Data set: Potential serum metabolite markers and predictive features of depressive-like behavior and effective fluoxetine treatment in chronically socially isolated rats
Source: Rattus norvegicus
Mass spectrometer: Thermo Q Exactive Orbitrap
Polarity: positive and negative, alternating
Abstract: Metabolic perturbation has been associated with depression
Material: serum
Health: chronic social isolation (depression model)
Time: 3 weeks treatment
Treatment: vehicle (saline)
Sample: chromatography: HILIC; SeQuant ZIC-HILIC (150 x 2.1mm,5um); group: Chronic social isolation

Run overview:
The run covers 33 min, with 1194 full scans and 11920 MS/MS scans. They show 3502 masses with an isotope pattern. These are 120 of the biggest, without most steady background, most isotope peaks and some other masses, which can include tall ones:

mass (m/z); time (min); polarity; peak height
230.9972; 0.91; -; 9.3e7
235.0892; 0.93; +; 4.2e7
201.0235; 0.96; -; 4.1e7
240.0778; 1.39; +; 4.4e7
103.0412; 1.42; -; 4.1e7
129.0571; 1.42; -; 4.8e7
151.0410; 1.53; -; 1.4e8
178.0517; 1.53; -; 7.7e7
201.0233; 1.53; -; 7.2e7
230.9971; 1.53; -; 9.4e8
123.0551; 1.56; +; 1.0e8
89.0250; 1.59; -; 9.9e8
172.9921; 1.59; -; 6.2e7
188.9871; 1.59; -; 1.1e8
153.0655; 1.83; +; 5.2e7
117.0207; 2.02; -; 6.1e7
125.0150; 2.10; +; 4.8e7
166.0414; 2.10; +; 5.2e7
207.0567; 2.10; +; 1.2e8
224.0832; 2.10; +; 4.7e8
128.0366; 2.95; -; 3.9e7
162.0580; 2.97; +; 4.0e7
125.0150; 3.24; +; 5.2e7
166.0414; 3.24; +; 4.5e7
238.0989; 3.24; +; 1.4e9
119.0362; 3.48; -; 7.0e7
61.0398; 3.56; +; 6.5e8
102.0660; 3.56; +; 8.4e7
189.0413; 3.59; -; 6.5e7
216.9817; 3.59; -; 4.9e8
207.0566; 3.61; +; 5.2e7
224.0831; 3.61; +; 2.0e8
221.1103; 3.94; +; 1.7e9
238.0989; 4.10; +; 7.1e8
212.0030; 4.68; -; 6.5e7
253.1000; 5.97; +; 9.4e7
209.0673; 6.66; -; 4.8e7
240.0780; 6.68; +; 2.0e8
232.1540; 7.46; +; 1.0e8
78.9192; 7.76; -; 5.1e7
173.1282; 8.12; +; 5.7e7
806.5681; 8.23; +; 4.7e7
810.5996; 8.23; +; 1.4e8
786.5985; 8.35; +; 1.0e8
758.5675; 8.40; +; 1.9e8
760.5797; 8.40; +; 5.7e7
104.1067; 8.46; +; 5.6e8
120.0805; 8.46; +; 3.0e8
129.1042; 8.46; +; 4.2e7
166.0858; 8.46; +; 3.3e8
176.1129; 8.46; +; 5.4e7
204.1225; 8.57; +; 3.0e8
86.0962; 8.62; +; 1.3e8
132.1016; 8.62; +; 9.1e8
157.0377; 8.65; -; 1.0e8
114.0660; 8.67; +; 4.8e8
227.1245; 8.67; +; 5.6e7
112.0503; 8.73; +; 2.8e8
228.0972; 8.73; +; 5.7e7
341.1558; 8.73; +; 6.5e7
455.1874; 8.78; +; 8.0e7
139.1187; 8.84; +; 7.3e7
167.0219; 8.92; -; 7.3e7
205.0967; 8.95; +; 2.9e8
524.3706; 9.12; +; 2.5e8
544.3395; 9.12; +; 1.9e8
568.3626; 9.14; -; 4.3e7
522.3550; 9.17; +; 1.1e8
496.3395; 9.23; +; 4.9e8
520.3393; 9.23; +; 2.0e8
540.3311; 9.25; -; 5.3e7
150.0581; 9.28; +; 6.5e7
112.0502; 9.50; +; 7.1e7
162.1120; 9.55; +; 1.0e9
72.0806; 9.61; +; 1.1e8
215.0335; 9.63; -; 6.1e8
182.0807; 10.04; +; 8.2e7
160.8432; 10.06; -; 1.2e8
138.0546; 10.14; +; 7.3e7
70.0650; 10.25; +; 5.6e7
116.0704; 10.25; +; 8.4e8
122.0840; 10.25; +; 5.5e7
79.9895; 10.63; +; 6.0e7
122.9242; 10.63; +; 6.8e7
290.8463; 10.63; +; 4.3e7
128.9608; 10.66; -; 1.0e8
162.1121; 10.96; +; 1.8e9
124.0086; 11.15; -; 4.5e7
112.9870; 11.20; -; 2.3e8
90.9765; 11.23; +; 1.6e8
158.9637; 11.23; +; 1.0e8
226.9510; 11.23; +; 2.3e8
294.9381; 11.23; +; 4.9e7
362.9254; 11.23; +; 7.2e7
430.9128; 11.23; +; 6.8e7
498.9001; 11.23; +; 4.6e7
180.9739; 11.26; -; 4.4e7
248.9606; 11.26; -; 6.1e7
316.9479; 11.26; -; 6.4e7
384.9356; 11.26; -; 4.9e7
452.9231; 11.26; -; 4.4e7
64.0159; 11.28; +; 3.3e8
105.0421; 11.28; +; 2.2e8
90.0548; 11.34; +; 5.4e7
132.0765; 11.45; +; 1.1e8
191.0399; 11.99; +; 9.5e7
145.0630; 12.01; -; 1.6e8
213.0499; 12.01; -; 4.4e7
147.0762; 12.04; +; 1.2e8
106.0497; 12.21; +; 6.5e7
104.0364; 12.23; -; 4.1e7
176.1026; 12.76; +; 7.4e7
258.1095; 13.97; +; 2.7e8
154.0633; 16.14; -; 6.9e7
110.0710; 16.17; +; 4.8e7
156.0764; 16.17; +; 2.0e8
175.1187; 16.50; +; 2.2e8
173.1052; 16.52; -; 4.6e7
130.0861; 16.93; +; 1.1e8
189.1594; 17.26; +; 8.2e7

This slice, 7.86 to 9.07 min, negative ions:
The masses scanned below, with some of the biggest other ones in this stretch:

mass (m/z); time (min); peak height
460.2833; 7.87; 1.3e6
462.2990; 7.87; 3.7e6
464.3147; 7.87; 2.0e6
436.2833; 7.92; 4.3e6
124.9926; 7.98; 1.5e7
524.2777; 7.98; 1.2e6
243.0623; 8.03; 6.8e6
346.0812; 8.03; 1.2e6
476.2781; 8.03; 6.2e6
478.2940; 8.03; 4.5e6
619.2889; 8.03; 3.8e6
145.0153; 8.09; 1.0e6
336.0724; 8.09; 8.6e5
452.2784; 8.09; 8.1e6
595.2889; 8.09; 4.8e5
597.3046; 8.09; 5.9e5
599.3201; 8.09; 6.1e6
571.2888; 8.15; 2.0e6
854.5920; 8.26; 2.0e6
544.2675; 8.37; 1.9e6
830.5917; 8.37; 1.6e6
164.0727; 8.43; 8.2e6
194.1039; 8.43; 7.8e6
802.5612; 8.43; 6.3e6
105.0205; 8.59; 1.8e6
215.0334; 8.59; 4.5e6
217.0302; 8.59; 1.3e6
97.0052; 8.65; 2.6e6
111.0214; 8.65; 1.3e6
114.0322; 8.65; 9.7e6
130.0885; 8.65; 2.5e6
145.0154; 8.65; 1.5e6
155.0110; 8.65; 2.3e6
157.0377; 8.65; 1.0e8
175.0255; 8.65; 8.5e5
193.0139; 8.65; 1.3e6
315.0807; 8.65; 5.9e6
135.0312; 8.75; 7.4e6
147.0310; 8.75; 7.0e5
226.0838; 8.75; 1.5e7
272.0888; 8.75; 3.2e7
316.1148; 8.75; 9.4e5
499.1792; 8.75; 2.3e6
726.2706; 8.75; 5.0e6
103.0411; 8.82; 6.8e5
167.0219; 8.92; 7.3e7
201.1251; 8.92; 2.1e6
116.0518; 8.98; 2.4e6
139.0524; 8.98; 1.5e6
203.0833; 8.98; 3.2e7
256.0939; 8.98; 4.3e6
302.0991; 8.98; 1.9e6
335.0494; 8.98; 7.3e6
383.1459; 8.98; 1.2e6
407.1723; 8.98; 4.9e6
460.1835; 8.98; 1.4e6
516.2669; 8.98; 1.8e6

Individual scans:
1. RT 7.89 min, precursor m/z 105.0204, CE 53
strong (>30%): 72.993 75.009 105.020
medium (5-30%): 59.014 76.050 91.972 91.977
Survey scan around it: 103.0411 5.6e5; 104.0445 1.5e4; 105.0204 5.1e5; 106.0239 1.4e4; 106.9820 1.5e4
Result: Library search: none. Formula: undetermined.

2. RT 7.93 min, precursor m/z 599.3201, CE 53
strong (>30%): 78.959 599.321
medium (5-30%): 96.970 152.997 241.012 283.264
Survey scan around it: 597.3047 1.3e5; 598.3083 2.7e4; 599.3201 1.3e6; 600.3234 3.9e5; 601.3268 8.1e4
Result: Lipid: LPI 18:0 (C27H53O12P, [M-H]-).
Assigned peaks:
- 78.959 O3P-
- 96.970 H2O4P-
- 152.997 C3H6O5P-
- 241.012 C6H10O8P-
- 283.264 C18H35O2-
- 599.321 C27H52O12P- (precursor)

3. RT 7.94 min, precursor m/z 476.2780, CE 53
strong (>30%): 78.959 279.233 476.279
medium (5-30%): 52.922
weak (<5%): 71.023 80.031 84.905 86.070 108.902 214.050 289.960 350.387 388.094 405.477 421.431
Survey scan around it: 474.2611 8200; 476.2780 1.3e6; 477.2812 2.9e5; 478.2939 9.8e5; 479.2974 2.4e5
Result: lysophosphatidylethanolamine; LPE 18:2; C23H44NO7P; [M-H]-.
Assigned peaks:
- 78.959 O3P-
- 214.050 C5H13NO6P-
- 279.233 C18H31O2-
- 476.279 C23H43NO7P- (precursor)

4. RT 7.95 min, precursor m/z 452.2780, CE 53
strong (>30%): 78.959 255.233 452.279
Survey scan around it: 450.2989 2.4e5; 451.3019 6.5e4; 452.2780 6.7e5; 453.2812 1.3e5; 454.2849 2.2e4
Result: [M-H]- of LPE 16:0, C21H44NO7P (rule-based lipid annotation).
Assigned peaks:
- 78.959 O3P-
- 255.233 C16H31O2-
- 452.279 C21H43NO7P- (precursor)

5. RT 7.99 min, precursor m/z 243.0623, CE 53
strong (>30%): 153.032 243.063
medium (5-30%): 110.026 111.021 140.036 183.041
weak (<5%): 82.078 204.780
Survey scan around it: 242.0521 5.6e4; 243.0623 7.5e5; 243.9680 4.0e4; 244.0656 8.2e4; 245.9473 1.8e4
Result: Composition C9H11N2O6-; not identified further. Likely class: Nucleoside and nucleotide analogues.
Assigned peaks:
- 110.026 C5H4NO2-
- 111.021 C4H3N2O2-
- 140.036 C6H6NO3-
- 153.032 C6H5N2O3-
- 183.041 C7H7N2O4-
- 243.063 C9H11N2O6- (precursor)

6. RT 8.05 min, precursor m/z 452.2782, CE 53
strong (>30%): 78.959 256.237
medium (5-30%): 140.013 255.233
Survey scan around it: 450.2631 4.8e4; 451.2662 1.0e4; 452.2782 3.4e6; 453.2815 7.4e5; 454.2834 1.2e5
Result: Fragments are those of a lysophosphatidylethanolamine. Mass fits LPE 16:0, C21H44NO7P, as [M-H]-.
Assigned peaks:
- 78.959 O3P-
- 140.013 C2H7NO4P-
- 255.233 C16H31O2-

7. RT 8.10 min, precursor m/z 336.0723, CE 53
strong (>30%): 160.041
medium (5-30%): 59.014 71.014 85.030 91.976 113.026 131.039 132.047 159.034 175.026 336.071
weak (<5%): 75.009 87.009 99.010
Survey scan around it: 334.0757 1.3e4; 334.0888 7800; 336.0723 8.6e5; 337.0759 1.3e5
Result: C15H14NO8-; most likely C15H15NO8 as [M-H]-. No structure assigned. Likely class: Organooxygen compounds.
Assigned peaks:
- 59.014 C2H3O2-
- 71.014 C3H3O2-
- 75.009 C2H3O3-
- 85.030 C4H5O2-
- 87.009 C3H3O3-
- 99.010 C4H3O3-
- 132.047 C8H6NO-
- 160.041 C9H6NO2-
- 175.026 C6H7O6-
- 336.071 C15H14NO8- (precursor)

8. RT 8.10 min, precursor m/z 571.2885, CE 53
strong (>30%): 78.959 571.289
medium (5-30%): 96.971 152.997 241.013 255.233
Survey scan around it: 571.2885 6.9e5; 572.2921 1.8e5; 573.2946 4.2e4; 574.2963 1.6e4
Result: Fragments are those of a lysophosphatidylinositol. Mass fits LPI 16:0, C25H49O12P, as [M-H]-.
Assigned peaks:
- 78.959 O3P-
- 96.971 H2O4P-
- 152.997 C3H6O5P-
- 241.013 C6H10O8P-
- 255.233 C16H31O2-
- 571.289 C25H48O12P- (precursor)

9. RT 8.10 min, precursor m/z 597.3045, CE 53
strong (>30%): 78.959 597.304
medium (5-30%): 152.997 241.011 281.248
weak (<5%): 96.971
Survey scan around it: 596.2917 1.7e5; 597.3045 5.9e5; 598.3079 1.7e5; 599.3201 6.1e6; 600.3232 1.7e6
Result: [M-H]- of LPI 18:1, C27H51O12P (rule-based lipid annotation).
Assigned peaks:
- 78.959 O3P-
- 96.971 H2O4P-
- 152.997 C3H6O5P-
- 597.304 C27H50O12P- (precursor)

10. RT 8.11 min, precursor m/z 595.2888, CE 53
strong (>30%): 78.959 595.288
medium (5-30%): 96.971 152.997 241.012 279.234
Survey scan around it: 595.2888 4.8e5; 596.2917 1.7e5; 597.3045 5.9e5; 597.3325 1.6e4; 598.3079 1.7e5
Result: Level 3: LPI 18:2 | C27H49O12P | [M-H]-.
Assigned peaks:
- 78.959 O3P-
- 96.971 H2O4P-
- 152.997 C3H6O5P-
- 241.012 C6H10O8P-
- 279.234 C18H31O2-
- 595.288 C27H48O12P- (precursor)

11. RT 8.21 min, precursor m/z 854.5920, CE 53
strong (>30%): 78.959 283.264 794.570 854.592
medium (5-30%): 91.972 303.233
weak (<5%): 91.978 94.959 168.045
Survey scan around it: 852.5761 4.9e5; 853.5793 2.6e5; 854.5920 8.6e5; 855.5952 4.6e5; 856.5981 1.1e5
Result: Lipid: PC 18:0_20:4 (C46H84NO8P, [M+HCOO]-).
Assigned peaks:
- 78.959 O3P-
- 303.233 C20H31O2-
- 854.592 C47H85NO10P- (precursor)

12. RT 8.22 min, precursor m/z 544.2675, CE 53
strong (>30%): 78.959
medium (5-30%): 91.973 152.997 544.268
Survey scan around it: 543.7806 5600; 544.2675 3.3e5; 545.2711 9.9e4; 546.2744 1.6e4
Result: C26H43NO9P-; most likely C26H44NO9P as [M-H]-. No structure assigned.
Assigned peaks:
- 78.959 O3P-
- 152.997 C3H6O5P-
- 544.268 C26H43NO9P- (precursor)

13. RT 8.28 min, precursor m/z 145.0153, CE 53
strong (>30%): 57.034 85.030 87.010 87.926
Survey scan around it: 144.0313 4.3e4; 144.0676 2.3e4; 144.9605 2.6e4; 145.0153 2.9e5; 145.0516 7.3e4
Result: Ion formula probably C5H5O5-.
Assigned peaks:
- 57.034 C3H5O-
- 87.010 C3H3O3-

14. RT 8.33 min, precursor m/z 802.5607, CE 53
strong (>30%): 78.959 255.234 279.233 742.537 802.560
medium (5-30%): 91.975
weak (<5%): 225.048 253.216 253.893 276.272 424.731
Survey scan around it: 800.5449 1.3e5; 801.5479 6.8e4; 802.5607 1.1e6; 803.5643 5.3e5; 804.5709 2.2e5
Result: The fragments point to phosphatidylcholine: PC 16:0_18:2, C42H80NO8P, [M+HCOO]-. Chain lengths come from the fragments; sn-positions and double-bond positions are open.
Assigned peaks:
- 78.959 O3P-
- 255.234 C16H31O2-
- 279.233 C18H31O2-
- 802.560 C43H81NO10P- (precursor)

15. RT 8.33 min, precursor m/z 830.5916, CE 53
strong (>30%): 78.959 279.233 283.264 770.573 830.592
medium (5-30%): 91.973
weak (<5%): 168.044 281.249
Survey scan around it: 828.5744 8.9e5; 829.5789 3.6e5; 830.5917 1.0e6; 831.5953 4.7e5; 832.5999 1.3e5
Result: Fragments are those of a phosphatidylcholine. Mass fits PC 18:0_18:2, C44H84NO8P, as [M+HCOO]-.
Assigned peaks:
- 78.959 O3P-
- 168.044 C4H11NO4P-
- 281.249 C18H33O2-
- 770.573 C43H81NO8P-
- 830.592 C45H85NO10P- (precursor)

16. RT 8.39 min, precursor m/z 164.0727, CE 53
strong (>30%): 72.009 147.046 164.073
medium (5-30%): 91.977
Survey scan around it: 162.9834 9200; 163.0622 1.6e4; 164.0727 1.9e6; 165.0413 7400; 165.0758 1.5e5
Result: C9H10NO2-; most likely C9H11NO2 as [M-H]-. No structure assigned.
Ranked candidates for C9H11NO2 [M-H]-:
- Phenylalanine, NC(Cc1ccccc1)C(=O)O, p=14%
- none of these, p=86%
Assigned peaks:
- 72.009 C2H2NO2-
- 147.046 C9H7O2-
- 164.073 C9H10NO2- (precursor)

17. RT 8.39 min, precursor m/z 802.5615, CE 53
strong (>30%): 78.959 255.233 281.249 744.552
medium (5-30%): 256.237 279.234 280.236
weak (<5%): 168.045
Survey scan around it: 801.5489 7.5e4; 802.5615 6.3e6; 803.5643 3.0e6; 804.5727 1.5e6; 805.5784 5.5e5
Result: C43H81NO10P-; most likely C42H80NO8P as [M+HCOO]-. No structure assigned. Likely class: Glycerophospholipids.
Assigned peaks:
- 78.959 O3P-
- 255.233 C16H31O2-
- 279.234 C18H31O2-
- 281.249 C18H33O2-

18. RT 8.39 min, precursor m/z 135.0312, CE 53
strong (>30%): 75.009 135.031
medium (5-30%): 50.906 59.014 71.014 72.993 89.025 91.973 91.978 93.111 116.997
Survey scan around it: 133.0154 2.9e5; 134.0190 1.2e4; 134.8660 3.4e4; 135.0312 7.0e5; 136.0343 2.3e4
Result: Ion formula probably C5H3N4O-. This scan alone may not settle the call. Much of the strong signal is not assigned to this ion.

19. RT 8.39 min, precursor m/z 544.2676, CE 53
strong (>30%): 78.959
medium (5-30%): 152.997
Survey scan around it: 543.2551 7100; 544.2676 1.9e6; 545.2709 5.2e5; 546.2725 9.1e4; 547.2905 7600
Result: C26H43NO9P-; most likely C26H44NO9P as [M-H]-. No structure assigned.
Assigned peaks:
- 78.959 O3P-
- 152.997 C3H6O5P-

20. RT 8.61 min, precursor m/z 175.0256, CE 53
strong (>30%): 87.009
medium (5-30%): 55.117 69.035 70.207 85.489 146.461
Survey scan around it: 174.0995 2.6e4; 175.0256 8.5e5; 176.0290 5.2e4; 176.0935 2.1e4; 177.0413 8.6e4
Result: Ion formula probably C6H7O6-.
Assigned peaks:
- 69.035 C4H5O-
- 87.009 C3H3O3-

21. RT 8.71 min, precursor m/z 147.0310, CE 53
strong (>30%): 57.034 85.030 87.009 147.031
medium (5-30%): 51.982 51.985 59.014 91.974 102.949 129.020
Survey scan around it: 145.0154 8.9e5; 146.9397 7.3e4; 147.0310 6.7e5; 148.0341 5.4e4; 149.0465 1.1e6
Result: Composition C5H7O5-; not identified further.
Assigned peaks:
- 57.034 C3H5O-
- 59.014 C2H3O2-
- 85.030 C4H5O2-
- 87.009 C3H3O3-
- 129.020 C5H5O4-
- 147.031 C5H7O5- (precursor)

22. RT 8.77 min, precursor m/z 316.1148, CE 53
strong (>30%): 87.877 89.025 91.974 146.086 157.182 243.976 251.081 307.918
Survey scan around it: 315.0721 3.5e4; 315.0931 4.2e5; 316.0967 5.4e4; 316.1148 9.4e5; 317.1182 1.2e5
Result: Ion formula probably C12H18N3O7-. Another ion of the same compound would help confirm this.
Assigned peaks:
- 89.025 C3H5O3-
- 146.086 C9H10N2-•

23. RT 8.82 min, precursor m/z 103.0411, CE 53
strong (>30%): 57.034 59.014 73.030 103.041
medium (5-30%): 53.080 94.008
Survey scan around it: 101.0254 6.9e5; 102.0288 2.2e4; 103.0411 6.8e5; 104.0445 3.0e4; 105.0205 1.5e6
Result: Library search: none. Formula: undetermined. Mass differences fit CH2O to 73.030.

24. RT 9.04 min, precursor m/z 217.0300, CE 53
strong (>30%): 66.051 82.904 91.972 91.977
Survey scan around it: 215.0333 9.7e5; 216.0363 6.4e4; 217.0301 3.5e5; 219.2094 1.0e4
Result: Reads as inorganic or metal-containing ion.

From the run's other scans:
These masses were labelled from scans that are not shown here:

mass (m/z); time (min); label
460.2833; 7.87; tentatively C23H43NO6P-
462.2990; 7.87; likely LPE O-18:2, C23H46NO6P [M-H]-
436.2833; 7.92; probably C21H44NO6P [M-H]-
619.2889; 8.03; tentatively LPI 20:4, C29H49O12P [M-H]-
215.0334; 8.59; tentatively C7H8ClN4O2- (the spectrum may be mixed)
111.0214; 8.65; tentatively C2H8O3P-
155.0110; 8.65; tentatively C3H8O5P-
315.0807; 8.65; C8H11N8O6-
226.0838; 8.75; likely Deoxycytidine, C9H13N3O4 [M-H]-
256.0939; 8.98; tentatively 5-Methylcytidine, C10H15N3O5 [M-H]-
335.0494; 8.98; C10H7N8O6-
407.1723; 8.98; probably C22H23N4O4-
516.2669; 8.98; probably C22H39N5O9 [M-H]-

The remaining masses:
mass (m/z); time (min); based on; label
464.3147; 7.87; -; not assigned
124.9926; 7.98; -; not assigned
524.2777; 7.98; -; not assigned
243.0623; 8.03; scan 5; C9H11N2O6-
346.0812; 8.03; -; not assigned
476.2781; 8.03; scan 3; LPE 18:2, C23H44NO7P [M-H]-
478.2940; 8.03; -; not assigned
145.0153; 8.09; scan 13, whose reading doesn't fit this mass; not assigned
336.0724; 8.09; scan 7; probably C15H15NO8 [M-H]-
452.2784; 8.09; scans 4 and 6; LPE 16:0, C21H44NO7P [M-H]-
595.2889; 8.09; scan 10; LPI 18:2, C27H49O12P [M-H]-
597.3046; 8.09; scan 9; LPI 18:1, C27H51O12P [M-H]-
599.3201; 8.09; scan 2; LPI 18:0, C27H53O12P [M-H]-
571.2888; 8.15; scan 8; LPI 16:0, C25H49O12P [M-H]-
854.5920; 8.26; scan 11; PC 18:0_20:4, C46H84NO8P [M+HCOO]-
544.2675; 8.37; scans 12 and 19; probably C26H44NO9P [M-H]-
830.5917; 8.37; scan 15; PC 18:0_18:2, C44H84NO8P [M+HCOO]-
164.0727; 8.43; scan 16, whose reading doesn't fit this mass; not assigned
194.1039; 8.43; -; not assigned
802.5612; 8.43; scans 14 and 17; PC 16:0_18:2, C42H80NO8P [M+HCOO]-
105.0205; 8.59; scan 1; not assigned
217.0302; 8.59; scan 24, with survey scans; probably an isotope peak of 215.0334
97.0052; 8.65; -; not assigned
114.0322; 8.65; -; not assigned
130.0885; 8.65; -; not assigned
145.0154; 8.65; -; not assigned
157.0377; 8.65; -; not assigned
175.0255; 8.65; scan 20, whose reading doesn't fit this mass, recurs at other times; not assigned (perhaps background, or a peak's tail)
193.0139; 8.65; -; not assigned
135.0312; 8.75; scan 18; tentatively C5H3N4O- (the spectrum may be mixed)
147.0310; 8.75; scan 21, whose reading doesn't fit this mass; not assigned
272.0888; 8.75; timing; probably [M+HCOO]- of the molecule that gives 226.0838 (likely Deoxycytidine)
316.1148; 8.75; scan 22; tentatively C12H18N3O7-
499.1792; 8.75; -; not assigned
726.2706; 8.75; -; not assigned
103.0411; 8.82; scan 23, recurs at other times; not assigned (perhaps background, or a peak's tail)
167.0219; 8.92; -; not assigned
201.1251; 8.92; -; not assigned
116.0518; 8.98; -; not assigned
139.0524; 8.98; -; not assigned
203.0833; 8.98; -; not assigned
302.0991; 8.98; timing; probably [M+HCOO]- of the molecule that gives 256.0939 (tentatively 5-Methylcytidine)
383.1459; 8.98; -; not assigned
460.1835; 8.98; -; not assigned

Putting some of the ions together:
- At 8.75 min, 2 masses probably come from one molecule, likely Deoxycytidine (C9H13N3O4): 226.0838 [M-H]- and 272.0888 [M+HCOO]-.
- At 8.98 min, 2 masses probably come from one molecule, tentatively 5-Methylcytidine (C10H15N3O5): 256.0939 [M-H]- and 302.0991 [M+HCOO]-.